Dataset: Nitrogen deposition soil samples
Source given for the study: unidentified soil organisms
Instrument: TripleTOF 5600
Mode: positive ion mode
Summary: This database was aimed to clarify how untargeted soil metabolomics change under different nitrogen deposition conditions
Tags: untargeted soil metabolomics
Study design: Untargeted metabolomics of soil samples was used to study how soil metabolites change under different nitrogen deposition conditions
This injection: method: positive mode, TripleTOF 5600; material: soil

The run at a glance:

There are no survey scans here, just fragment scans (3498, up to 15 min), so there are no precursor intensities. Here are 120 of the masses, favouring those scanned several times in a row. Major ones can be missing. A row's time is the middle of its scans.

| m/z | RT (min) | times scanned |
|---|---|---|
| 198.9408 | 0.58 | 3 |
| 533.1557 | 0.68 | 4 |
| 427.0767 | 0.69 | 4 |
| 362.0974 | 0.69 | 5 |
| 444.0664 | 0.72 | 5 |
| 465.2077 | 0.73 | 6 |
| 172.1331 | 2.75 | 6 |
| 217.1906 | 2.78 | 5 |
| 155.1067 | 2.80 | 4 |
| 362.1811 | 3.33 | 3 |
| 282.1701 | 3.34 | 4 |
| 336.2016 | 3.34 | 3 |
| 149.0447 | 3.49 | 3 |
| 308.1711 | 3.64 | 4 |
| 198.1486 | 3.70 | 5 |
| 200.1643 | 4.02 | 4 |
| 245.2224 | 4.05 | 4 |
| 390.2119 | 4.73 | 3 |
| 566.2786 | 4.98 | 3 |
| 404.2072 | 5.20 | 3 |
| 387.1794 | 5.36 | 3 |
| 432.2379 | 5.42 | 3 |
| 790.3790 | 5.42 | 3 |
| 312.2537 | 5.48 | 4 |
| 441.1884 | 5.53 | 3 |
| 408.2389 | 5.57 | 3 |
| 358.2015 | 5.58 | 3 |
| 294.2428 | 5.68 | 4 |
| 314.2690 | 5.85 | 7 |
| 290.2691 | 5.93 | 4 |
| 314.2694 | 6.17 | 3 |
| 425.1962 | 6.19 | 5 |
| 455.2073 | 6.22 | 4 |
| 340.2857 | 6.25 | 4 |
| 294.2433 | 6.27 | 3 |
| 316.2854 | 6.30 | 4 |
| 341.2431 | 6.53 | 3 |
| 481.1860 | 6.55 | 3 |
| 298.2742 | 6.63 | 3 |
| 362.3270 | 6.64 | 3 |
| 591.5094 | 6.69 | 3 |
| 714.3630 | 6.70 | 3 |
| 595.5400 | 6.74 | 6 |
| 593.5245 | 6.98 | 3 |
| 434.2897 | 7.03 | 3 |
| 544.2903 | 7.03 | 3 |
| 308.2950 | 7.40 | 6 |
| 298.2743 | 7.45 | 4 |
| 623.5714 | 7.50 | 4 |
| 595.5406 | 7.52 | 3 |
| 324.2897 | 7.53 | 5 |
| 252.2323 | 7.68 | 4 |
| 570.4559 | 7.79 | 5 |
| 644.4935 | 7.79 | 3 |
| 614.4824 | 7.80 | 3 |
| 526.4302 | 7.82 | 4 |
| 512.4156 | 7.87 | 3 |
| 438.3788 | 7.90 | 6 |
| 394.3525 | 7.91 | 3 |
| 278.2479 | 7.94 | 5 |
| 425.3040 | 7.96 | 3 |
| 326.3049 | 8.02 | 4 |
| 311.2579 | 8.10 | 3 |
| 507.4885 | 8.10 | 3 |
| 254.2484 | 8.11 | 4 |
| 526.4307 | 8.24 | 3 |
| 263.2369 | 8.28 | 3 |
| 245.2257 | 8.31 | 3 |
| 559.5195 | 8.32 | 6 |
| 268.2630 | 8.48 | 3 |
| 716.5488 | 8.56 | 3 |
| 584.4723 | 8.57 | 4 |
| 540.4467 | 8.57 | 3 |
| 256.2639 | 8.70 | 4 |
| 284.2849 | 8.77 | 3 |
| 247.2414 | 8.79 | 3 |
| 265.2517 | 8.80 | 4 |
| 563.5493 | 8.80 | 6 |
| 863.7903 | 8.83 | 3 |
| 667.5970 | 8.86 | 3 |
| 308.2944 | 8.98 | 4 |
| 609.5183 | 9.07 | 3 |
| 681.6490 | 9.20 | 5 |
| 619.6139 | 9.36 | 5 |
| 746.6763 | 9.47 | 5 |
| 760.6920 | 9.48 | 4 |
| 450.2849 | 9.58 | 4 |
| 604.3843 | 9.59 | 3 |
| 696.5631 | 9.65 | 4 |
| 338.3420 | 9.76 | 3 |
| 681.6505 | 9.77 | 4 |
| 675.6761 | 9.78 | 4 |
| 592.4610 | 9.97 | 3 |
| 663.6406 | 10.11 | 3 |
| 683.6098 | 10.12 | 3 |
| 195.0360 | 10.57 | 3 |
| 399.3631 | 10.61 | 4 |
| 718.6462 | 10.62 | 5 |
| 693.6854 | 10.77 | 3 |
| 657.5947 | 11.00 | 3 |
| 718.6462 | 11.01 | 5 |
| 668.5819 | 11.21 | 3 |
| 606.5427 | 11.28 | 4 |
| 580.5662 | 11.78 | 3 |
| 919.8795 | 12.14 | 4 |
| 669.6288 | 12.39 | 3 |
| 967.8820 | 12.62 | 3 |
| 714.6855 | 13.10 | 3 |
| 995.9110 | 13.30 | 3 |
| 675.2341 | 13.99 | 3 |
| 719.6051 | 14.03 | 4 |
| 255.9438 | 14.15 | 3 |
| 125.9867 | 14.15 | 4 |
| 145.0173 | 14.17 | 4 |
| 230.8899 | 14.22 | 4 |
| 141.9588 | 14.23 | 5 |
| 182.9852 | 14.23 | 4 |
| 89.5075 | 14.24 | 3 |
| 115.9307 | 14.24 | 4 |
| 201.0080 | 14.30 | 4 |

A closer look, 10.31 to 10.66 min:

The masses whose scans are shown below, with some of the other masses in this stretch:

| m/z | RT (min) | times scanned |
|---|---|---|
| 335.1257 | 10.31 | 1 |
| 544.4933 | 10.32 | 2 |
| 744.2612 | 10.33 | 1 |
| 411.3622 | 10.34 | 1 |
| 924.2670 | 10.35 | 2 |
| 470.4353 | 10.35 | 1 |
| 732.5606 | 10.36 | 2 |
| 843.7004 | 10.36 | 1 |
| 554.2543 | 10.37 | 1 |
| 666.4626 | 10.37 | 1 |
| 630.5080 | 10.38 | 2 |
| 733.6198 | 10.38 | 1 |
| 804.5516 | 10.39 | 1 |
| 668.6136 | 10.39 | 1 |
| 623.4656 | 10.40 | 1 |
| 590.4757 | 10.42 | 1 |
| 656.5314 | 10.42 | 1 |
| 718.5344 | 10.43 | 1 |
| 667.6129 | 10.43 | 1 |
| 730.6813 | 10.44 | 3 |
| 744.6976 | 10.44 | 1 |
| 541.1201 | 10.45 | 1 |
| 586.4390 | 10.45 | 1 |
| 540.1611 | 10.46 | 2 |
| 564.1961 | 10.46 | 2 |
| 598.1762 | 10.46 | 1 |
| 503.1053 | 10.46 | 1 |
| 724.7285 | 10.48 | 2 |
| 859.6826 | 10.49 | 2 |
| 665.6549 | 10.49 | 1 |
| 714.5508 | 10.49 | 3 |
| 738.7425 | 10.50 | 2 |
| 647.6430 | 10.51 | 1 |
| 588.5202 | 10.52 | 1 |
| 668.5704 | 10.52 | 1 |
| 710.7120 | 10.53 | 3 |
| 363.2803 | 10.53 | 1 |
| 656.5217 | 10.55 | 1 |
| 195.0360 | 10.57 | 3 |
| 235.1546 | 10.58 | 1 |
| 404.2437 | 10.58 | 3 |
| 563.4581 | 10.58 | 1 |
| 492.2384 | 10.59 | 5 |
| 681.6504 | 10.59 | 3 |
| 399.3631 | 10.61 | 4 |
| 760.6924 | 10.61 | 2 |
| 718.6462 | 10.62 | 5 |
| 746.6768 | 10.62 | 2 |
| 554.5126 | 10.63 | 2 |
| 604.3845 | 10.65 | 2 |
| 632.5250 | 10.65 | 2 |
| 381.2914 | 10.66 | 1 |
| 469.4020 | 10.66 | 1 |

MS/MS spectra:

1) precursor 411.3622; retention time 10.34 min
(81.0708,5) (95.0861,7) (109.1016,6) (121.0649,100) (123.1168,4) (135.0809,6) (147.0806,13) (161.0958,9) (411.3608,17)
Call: Ion formula C29H47O+; adduct and structure open. Confidence 1.00.
Structure candidates for C29H46O [M+H]+, most likely first:
40% stigmast-1,4-dien-3-one, CCC(CCC(C)C1CCC2C3CCC4=CC(=O)C=CC4(C)C3CCC12C)C(C)C
4% 5DFB5B8A-B23B-476A-A16D-E3081D5A7195, CCC(CCC(C)C1CCC2C3CCC4=CC=CC(=O)C4(C)C3CCC12C)C(C)C
56% none of these

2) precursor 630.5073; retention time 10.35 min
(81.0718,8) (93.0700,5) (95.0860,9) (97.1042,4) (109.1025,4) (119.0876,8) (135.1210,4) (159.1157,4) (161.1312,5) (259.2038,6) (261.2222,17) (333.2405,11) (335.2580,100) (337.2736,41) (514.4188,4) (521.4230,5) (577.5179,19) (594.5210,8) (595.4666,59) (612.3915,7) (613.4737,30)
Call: Ion formula C39H68NO5+; adduct and structure open. Confidence 1.00. Likely class: Glycerolipids.

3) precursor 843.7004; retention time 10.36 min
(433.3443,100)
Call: Ion formula C58H92NaO2+; adduct and structure open. Another ion of the same compound would help confirm this. Confidence 0.97.

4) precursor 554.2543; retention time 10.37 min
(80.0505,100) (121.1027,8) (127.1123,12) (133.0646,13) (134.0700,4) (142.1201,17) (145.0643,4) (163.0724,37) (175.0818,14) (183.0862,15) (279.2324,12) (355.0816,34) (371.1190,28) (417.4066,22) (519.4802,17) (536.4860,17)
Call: By mass alone: 121.1027 C9H13+, 80.0505 C5H6N+.

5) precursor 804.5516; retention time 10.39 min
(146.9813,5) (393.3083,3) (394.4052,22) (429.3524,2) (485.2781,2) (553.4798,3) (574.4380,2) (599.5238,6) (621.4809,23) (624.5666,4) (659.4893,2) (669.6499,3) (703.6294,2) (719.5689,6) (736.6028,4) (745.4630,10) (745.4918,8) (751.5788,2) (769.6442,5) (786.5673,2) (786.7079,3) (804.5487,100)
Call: Ion formula probably C44H80NNaO8P+. Confidence 0.68. Likely class: Glycerophospholipids.

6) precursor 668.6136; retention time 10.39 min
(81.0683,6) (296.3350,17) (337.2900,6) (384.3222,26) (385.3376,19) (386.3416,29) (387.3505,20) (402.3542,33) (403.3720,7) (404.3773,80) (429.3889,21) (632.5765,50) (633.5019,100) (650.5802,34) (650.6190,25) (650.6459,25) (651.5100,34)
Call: Ion formula probably C44H79N2O2+. The selected precursor is its M+1 isotope peak.

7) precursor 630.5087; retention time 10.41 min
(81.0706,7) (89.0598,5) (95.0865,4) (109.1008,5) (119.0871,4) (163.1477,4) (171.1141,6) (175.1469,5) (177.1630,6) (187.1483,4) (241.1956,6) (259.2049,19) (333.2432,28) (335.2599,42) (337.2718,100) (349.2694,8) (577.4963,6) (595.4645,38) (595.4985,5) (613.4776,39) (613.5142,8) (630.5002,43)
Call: Ion formula C39H68NO5+; adduct and structure open. Confidence 1.00. Likely class: Glycerolipids.

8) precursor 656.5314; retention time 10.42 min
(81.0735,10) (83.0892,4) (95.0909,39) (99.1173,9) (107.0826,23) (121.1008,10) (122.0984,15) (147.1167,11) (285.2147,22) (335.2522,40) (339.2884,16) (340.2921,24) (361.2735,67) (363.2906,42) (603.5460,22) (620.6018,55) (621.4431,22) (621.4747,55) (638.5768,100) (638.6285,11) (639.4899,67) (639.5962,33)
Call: Ion formula probably C41H70NO5+. A better scan would help confirm this.

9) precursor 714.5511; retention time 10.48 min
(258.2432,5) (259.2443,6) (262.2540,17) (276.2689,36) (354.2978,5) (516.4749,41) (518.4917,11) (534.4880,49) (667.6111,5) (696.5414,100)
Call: C40H76NO9+; most likely C40H75NO9 as [M+H]+. No structure assigned. Confidence 0.98. Likely class: Sphingolipids.

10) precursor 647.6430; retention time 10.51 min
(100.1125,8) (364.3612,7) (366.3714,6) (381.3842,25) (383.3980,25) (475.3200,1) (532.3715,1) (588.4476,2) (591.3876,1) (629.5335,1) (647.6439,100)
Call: C42H83N2O2+; most likely C42H82N2O2 as [M+H]+. No structure assigned. Confidence 0.94. Likely class: Fatty Acyls.
Structure candidates for C42H82N2O2 [M+H]+, most likely first:
20% CCCCCCCCC=CCCCCCCCC(=O)NCCCCC(C)NC(=O)CCCCCCCCCCCCCCCCC
13% CCCCCCCCC=CCCCCCCCC(=O)NCCCCCCNC(=O)CCCCCCCCCCCCCCCCC (in silico)
67% none of these

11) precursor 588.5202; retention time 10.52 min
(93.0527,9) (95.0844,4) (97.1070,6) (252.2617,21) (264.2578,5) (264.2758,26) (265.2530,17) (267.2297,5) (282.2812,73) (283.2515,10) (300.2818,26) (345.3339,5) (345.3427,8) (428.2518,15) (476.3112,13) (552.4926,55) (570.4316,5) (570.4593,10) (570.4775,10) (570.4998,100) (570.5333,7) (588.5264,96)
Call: Ion formula probably C34H70NO6+. Another ion of the same compound would help confirm this.

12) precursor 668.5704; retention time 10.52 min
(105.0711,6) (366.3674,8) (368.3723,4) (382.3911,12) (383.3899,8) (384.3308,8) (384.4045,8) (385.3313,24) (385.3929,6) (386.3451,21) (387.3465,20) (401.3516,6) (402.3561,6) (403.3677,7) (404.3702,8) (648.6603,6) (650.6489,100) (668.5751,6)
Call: Ion formula probably C42H79KNO2+. Another ion of the same compound would help confirm this.

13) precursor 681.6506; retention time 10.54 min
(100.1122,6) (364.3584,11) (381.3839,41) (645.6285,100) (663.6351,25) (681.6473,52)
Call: C42H85N2O4+; most likely C42H84N2O4 as [M+H]+. No structure assigned. Confidence 0.98. Likely class: Fatty Acyls.
Structure candidates for C42H84N2O4 [M+H]+, most likely first:
46% CCCCCCC(O)CCCCCCCCCCC(=O)NCCCCCCNC(=O)CCCCCCCCCCC(O)CCCCCC
5% CCCCCCCCC(O)CCCCCCCCC(=O)NCCCCCCNC(=O)CCCCCCCCC(O)CCCCCCCC
49% none of these

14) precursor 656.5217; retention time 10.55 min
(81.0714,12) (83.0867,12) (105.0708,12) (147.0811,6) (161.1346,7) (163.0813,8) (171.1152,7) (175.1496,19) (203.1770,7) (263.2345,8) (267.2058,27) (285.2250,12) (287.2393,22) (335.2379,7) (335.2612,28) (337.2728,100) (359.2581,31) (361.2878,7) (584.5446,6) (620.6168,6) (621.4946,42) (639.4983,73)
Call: Ion formula C41H70NO5+; adduct and structure open. Confidence 1.00. Likely class: Glycerolipids.

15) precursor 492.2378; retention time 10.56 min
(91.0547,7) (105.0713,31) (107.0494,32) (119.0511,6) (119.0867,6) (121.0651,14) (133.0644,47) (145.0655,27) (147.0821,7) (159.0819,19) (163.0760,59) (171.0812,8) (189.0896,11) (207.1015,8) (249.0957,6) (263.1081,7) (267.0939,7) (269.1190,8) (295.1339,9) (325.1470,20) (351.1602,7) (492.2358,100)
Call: Ion formula C29H34NO6+; adduct and structure open. Confidence 0.99.

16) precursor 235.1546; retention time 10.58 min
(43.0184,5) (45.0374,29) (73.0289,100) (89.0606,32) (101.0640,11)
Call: C11H23O5+; most likely C11H22O5 as [M+H]+. No structure assigned. Confidence 0.99. Likely class: Carboxylic acids and derivatives.
Structure candidates for C11H22O5 [M+H]+, most likely first:
29% 2-[2-(2-butoxyethoxy)ethoxy]ethyl formate, CCCCOCCOCCOCCOC=O
71% none of these

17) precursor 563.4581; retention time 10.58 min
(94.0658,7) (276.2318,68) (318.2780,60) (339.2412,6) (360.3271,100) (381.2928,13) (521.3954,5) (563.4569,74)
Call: C37H59N2O2+; most likely C37H58N2O2 as [M+H]+. No structure assigned. Confidence 0.97.
Structure candidates for C37H58N2O2 [M+H]+, most likely first:
15% CCCCCCCCCCCC(=O)N(C(=O)Nc1c(C(C)C)cccc1C(C)C)c1c(C(C)C)cccc1C(C)C (in silico)
85% none of these

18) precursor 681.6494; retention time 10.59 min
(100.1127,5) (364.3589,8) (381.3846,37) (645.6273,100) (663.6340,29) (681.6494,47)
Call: C42H85N2O4+; most likely C42H84N2O4 as [M+H]+. No structure assigned. Confidence 0.98. Likely class: Fatty Acyls.
Structure candidates for C42H84N2O4 [M+H]+, most likely first:
46% CCCCCCC(O)CCCCCCCCCCC(=O)NCCCCCCNC(=O)CCCCCCCCCCC(O)CCCCCC
5% CCCCCCCCC(O)CCCCCCCCC(=O)NCCCCCCNC(=O)CCCCCCCCC(O)CCCCCCCC
49% none of these

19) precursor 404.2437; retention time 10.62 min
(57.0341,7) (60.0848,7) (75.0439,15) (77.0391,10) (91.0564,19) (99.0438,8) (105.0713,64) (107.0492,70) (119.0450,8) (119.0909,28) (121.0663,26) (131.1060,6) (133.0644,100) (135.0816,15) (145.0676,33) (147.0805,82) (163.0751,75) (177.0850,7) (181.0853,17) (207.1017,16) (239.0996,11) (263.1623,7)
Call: Ion formula C23H34NO5+; adduct and structure open. Confidence 0.98.

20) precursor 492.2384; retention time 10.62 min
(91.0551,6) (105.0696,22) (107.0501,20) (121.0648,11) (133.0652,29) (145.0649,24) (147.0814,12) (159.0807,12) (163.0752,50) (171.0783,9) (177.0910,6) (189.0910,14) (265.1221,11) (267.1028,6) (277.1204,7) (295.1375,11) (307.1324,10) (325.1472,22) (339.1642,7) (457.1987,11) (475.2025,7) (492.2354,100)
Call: Ion formula C29H34NO6+; adduct and structure open. Confidence 0.99.

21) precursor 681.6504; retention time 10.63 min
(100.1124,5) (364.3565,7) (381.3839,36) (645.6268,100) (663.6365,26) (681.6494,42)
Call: Ion formula C42H85N2O4+; adduct and structure open. Confidence 0.98. Likely class: Fatty Acyls.

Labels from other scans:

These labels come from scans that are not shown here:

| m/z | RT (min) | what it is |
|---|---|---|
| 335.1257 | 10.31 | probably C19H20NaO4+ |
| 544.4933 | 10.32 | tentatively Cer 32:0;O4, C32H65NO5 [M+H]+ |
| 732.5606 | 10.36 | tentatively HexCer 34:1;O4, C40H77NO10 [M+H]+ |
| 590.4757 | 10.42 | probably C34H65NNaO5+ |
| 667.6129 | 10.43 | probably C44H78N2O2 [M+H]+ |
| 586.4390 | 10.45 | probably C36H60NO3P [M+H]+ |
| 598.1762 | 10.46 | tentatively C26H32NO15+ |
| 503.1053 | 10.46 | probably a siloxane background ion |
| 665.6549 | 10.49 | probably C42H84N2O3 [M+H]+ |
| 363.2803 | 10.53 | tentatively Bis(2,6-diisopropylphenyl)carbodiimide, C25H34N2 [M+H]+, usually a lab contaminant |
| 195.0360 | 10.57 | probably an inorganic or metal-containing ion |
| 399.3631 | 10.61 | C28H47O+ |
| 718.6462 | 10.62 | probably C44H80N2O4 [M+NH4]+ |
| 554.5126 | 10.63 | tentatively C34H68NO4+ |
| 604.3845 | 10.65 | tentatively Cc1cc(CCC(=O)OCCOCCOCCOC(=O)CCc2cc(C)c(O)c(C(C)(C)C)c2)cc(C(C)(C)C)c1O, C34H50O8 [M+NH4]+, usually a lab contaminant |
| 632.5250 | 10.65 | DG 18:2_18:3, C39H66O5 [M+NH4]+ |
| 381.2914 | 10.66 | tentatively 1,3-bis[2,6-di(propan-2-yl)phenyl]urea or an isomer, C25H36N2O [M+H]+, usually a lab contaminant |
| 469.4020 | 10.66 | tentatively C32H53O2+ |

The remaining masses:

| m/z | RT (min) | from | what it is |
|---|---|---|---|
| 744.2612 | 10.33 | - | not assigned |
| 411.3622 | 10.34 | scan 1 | C29H47O+ |
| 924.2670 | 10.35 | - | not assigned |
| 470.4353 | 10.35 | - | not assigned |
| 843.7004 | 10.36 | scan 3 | probably C58H92NaO2+ |
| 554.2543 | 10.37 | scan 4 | not assigned |
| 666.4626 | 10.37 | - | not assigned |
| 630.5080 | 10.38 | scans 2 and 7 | C39H68NO5+ |
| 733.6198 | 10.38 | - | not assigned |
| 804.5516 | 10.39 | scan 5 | tentatively C44H80NNaO8P+ |
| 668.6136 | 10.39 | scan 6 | perhaps an isotope peak of C44H79N2O2+ |
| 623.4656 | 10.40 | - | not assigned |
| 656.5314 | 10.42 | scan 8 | tentatively C41H70NO5+ |
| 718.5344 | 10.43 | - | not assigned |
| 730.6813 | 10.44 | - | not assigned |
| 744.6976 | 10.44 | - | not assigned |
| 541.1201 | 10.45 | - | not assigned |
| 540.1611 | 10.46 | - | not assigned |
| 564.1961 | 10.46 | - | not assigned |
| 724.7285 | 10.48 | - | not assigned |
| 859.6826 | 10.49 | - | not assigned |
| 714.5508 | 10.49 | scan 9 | probably C40H75NO9 [M+H]+ |
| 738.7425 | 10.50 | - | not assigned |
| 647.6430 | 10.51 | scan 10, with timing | probably [M+H-H2O]+ of the molecule that gives 665.6549 (C42H84N2O3) |
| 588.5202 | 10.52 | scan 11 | tentatively C34H70NO6+ |
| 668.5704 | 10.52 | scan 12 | tentatively C42H79KNO2+ |
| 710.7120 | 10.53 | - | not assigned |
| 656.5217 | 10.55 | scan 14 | C41H70NO5+ |
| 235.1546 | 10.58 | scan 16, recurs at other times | probably C11H22O5 [M+H]+ (perhaps background, or a peak's tail) |
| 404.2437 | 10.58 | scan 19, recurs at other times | C23H34NO5+ (perhaps background, or a peak's tail) |
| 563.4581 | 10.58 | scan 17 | probably C37H58N2O2 [M+H]+ |
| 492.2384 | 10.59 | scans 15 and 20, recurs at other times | C29H34NO6+ (perhaps background, or a peak's tail) |
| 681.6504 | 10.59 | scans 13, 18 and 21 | probably C42H84N2O4 [M+H]+ |
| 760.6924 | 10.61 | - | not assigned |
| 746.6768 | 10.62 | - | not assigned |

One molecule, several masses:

- At 10.49 min, 2 masses probably come from one molecule, C42H84N2O3: 665.6549 [M+H]+ and 647.6430 [M+H-H2O]+.